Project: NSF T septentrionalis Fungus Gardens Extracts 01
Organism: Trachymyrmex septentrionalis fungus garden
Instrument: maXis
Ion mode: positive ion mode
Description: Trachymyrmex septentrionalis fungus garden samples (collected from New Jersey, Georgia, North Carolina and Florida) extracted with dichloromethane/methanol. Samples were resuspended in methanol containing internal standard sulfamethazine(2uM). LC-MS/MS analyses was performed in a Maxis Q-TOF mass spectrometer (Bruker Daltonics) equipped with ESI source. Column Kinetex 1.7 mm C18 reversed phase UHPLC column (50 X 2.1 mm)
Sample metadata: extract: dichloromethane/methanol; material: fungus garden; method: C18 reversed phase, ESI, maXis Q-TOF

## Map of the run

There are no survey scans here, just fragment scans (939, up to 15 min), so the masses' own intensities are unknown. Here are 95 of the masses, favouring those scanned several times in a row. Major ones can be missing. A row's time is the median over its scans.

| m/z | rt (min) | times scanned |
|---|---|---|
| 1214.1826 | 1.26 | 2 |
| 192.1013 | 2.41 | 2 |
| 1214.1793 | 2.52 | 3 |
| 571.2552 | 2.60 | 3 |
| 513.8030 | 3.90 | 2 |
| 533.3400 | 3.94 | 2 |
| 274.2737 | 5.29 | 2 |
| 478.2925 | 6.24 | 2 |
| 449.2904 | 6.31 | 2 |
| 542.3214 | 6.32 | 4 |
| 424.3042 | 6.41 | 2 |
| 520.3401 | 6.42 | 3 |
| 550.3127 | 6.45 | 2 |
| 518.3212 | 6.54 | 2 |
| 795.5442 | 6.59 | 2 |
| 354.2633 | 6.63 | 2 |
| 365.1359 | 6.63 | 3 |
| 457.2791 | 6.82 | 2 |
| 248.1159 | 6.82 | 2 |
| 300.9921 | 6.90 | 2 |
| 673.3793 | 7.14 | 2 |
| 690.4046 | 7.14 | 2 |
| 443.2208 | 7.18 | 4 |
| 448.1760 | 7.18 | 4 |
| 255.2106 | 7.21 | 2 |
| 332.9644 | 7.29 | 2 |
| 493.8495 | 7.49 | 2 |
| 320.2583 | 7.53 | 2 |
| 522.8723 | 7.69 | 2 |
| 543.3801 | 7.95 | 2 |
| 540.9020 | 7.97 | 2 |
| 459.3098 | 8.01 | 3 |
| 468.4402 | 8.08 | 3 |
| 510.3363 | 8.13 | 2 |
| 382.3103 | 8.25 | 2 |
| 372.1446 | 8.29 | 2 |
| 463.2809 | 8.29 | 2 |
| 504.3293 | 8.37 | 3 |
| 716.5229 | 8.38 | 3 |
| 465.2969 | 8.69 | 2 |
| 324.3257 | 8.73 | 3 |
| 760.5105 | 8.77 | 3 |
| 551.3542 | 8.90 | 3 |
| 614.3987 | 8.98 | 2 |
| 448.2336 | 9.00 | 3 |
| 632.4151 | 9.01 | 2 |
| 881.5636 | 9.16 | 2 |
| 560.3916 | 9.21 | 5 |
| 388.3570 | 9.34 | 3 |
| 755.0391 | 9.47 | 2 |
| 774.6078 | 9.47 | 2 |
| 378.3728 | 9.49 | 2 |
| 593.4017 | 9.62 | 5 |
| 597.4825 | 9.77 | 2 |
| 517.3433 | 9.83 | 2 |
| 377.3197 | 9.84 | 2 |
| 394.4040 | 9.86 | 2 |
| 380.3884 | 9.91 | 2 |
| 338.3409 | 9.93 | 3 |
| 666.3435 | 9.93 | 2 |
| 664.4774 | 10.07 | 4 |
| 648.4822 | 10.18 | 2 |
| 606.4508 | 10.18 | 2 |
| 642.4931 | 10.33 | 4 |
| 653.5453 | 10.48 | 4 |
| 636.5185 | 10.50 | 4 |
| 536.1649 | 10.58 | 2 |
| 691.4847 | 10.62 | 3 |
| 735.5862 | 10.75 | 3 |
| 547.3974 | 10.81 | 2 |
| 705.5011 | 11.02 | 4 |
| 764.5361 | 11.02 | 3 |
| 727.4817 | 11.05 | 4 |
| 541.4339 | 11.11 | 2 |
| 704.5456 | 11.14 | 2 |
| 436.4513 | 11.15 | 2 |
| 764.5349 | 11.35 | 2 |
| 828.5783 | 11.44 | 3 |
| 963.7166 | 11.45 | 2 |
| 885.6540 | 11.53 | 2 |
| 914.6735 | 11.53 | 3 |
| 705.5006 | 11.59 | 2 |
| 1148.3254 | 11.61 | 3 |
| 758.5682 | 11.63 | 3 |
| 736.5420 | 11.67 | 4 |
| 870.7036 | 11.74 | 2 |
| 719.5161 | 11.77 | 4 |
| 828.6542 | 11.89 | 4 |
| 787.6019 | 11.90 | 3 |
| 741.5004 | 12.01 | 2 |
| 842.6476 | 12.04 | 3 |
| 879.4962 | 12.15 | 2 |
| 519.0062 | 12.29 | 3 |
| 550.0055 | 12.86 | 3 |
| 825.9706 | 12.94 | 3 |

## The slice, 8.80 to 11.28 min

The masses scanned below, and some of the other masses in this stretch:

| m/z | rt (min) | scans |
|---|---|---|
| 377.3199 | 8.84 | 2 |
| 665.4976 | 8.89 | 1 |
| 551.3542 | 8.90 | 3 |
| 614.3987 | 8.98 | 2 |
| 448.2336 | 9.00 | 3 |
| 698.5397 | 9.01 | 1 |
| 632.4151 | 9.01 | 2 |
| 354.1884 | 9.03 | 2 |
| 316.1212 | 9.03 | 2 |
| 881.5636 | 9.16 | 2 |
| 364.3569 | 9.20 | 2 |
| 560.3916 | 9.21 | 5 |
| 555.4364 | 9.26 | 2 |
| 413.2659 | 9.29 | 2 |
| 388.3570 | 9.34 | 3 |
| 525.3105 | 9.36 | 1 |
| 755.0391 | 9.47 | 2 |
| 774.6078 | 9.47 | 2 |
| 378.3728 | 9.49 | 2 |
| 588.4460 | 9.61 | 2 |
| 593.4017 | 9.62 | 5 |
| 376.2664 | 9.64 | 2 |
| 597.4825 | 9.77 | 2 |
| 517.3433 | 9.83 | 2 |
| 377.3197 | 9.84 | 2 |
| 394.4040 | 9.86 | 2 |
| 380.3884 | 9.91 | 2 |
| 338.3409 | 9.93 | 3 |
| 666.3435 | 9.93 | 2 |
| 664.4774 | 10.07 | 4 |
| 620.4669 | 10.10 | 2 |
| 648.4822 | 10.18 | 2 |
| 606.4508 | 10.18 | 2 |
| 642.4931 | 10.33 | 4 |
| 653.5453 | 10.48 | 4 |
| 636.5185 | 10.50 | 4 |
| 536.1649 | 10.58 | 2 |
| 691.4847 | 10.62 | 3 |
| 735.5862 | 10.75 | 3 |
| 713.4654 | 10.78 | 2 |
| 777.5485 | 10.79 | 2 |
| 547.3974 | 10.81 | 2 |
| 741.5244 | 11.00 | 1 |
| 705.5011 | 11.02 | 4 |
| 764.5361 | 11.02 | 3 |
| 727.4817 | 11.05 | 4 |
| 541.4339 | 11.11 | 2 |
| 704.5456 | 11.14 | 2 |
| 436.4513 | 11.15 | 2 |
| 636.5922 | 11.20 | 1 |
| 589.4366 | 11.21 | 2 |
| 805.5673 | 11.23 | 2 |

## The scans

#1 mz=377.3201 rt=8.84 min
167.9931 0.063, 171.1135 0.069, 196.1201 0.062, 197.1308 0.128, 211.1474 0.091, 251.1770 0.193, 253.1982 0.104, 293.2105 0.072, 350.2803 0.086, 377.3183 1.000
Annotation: Tentative composition C28H41+. A better scan would help confirm this.

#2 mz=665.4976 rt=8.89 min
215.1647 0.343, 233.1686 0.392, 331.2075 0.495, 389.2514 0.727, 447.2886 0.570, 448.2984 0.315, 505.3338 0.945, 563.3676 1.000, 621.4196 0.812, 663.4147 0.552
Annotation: Tentative composition C35H71NO8P+. The selected precursor is its M+1 isotope peak.

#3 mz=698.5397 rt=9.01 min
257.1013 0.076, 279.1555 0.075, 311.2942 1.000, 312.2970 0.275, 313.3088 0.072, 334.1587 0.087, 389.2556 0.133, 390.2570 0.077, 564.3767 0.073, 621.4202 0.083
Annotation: Likely formula C36H72O11 ([M+NH4]+, ion C36H76NO11+). Confidence 0.75.
Structure candidates for C36H72O11 [M+NH4]+, most likely first: CCCCCCCCCCCCCCCCCC(=O)OCCOCCOCCOCCOCCOCCOCCOCCOCCO: 0.38; not listed: 0.62
Peaks: 257.1013 = C12H17O6+; 311.2942 = C20H39O2+; 313.3088 = C20H41O2+

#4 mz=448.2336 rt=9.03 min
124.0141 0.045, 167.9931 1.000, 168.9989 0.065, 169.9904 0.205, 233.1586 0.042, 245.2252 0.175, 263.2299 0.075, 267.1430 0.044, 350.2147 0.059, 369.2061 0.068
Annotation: Likely formula C25H37NO2S2 ([M+H]+, ion C25H38NO2S2+). Confidence 0.75.
Structure candidates for C25H37NO2S2 [M+H]+, most likely first: CCCCCCC(O)CC=CCCCCCCCC(=O)Sc1nc2ccccc2s1 (in silico): 0.19; not listed: 0.81
Peaks: 167.9931 = C7H6NS2+; 245.2252 = C18H29+; 350.2147 = C20H32NO2S+ loss of C5H6S

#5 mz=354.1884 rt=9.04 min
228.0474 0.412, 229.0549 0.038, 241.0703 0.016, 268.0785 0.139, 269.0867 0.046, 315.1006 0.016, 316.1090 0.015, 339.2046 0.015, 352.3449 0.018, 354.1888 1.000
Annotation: Tentative formulas, best first: C22H28NOS+ 0.34.

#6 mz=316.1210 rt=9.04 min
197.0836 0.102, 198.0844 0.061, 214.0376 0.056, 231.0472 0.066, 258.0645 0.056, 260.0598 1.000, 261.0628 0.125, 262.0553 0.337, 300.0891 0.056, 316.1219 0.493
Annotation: Composition C17H19ClN3O+; not identified further. A better scan would help confirm this.

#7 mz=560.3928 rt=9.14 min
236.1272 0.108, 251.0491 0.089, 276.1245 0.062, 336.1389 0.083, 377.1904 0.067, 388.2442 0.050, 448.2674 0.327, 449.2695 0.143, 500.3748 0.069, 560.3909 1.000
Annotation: Likely formula C31H55NO6 ([M+Na]+, ion C31H55NNaO6+). A better scan would help confirm this. Confidence 0.75.
Peaks: 236.1272 = C13H18NO3+; 388.2442 = C21H35NNaO4+ loss of C10H20O2; 448.2674 = C23H39NNaO6+ loss of C8H16; 500.3748 = C31H50NO4+; 560.3909 = precursor

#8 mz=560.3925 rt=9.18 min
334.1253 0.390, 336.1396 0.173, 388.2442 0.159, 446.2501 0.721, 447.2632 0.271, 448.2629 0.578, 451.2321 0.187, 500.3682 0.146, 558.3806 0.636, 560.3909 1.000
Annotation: Tentative composition C31H55NNaO6+. A better scan would help confirm this.

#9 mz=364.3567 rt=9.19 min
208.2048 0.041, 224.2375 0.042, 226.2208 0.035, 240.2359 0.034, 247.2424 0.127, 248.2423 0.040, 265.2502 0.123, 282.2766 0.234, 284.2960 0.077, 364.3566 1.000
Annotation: Tentative composition C24H46NO+.

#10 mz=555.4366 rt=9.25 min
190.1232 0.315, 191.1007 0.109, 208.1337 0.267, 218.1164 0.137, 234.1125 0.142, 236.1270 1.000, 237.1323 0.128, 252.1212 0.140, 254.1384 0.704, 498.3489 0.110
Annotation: Appears at about the same time as scan 7, and the two masses fit one molecule, C31H55NO6, as [M+Na]+ there and [M+NH4]+ here. The ion is then C31H59N2O6+.
Peaks: 190.1232 = C12H16NO+; 208.1337 = C12H18NO2+; 218.1164 = C13H16NO2+; 234.1125 = C13H16NO3+; 236.1270 = C13H18NO3+; 254.1384 = C13H20NO4+

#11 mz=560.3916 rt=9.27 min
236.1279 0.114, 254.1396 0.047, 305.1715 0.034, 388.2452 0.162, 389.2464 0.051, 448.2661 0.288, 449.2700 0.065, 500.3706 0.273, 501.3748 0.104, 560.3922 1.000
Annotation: Likely formula C31H55NO6 ([M+Na]+, ion C31H55NNaO6+). Confidence 0.82.
Peaks: 236.1279 = C13H18NO3+; 254.1396 = C13H20NO4+; 305.1715 = C16H26NaO4+; 388.2452 = C21H35NNaO4+ loss of C10H20O2; 448.2661 = C23H39NNaO6+ loss of C8H16; 500.3706 = C29H51NNaO4+ loss of C2H4O2

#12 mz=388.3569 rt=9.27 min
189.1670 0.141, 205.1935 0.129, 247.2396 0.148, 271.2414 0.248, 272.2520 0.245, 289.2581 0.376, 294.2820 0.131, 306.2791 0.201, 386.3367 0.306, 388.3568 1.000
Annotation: Tentative composition C26H46NO+. A better scan would help confirm this.

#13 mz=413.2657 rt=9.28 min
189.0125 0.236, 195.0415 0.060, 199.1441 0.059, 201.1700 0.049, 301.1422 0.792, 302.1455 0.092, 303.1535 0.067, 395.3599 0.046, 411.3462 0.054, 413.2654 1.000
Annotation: [M+Na]+ of C24H38O4; a weak lead is Dioctyl Phthalate, CCCCCCCCOC(=O)c1ccccc1C(=O)OCCCCCCCC or something close to it. Confidence 0.57. Class: Benzene and substituted derivatives.
Peaks: 301.1422 = C16H22NaO4+ loss of C8H16; 413.2654 = precursor

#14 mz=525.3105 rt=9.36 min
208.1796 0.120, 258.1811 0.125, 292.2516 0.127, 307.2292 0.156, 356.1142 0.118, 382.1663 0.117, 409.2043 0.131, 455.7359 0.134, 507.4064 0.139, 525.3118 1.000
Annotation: Tentative composition C30H47NaO4P+. Another ion of the same compound would help confirm this.

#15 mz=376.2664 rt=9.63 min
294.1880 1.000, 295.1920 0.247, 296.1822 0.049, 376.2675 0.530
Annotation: Tentative formulas, best first: C23H38NOS+ 0.19.

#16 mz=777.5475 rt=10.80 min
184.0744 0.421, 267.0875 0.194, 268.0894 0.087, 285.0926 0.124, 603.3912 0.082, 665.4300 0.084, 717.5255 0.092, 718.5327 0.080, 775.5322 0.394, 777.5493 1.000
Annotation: Mass differences fit C2H4O2 to 717.5255.

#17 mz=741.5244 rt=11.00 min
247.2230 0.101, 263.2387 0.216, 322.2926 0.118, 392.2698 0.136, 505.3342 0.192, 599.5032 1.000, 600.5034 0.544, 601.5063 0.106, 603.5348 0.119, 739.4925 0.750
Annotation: Tentatively the lipid PE 36:4 (C41H74NO8P, [M+H]+). The selected precursor is its M+1 isotope peak. Confidence 0.62.

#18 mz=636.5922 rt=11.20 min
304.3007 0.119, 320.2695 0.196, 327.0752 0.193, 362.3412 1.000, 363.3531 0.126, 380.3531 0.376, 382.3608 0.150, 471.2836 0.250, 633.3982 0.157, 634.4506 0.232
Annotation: Tentative composition C40H78NO4+.

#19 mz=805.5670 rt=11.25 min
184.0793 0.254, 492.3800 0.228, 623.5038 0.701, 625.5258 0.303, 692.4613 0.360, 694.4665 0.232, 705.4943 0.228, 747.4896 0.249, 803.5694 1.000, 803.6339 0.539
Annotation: Tentative composition C42H82N2O10P+. Another ion of the same compound would help confirm this.

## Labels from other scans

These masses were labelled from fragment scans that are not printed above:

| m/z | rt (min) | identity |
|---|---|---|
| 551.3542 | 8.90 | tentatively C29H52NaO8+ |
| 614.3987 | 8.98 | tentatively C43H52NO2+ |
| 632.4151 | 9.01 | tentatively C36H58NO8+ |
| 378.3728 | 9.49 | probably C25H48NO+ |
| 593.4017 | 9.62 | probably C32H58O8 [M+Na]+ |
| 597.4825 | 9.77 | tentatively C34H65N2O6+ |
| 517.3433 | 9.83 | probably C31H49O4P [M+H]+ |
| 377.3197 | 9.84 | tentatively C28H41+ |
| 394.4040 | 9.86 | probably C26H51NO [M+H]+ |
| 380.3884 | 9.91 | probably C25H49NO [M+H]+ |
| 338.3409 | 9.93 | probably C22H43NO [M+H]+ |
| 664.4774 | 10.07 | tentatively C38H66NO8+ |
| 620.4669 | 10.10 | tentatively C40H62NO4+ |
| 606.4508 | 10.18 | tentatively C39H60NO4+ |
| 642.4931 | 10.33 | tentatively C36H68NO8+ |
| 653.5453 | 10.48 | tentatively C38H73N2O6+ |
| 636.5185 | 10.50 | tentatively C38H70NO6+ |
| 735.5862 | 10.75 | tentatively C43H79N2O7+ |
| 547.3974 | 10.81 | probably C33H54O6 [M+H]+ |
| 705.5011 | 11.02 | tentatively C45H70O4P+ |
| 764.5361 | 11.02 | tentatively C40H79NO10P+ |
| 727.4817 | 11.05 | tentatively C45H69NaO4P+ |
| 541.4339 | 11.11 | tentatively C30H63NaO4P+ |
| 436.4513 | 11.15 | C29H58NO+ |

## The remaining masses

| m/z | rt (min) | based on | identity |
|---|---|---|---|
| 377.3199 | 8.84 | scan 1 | tentatively C28H41+ |
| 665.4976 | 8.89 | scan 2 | perhaps an isotope peak of C35H71NO8P+ |
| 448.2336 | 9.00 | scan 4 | probably C25H37NO2S2 [M+H]+ |
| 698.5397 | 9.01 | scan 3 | probably C36H72O11 [M+NH4]+ |
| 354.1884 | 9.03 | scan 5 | unknown |
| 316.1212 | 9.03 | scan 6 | probably C17H19ClN3O+ |
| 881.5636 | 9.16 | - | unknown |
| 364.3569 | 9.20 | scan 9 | tentatively C24H46NO+ |
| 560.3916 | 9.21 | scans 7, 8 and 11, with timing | probably [M+Na]+ of the molecule that gives 555.4364 (C31H55NO6) |
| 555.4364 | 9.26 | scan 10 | probably C31H55NO6 [M+NH4]+ |
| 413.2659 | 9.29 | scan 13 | tentatively Dioctyl Phthalate or an isomer, C24H38O4 [M+Na]+, usually a lab contaminant |
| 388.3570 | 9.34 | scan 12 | tentatively C26H46NO+ |
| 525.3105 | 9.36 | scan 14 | tentatively C30H47NaO4P+ |
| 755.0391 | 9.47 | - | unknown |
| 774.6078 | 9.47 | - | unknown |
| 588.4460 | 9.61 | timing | probably [M+NH4]+ of the molecule that gives 593.4017 (C32H58O8) |
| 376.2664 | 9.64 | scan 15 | unknown |
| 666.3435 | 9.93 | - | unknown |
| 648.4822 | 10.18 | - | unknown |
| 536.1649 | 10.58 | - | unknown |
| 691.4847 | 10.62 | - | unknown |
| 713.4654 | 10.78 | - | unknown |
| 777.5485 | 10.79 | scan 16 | unknown |
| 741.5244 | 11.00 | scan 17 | perhaps an isotope peak of C41H75NO8P+ |
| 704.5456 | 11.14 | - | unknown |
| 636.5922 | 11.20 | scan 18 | tentatively C40H78NO4+ |
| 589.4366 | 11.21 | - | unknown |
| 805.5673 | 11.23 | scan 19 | tentatively C42H82N2O10P+ |

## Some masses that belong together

- At 9.26 min, 2 masses probably come from one molecule, C31H55NO6: 555.4364 [M+NH4]+ and 560.3916 [M+Na]+.
- At 9.62 min, 2 masses probably come from one molecule, C32H58O8: 593.4017 [M+Na]+ and 588.4460 [M+NH4]+.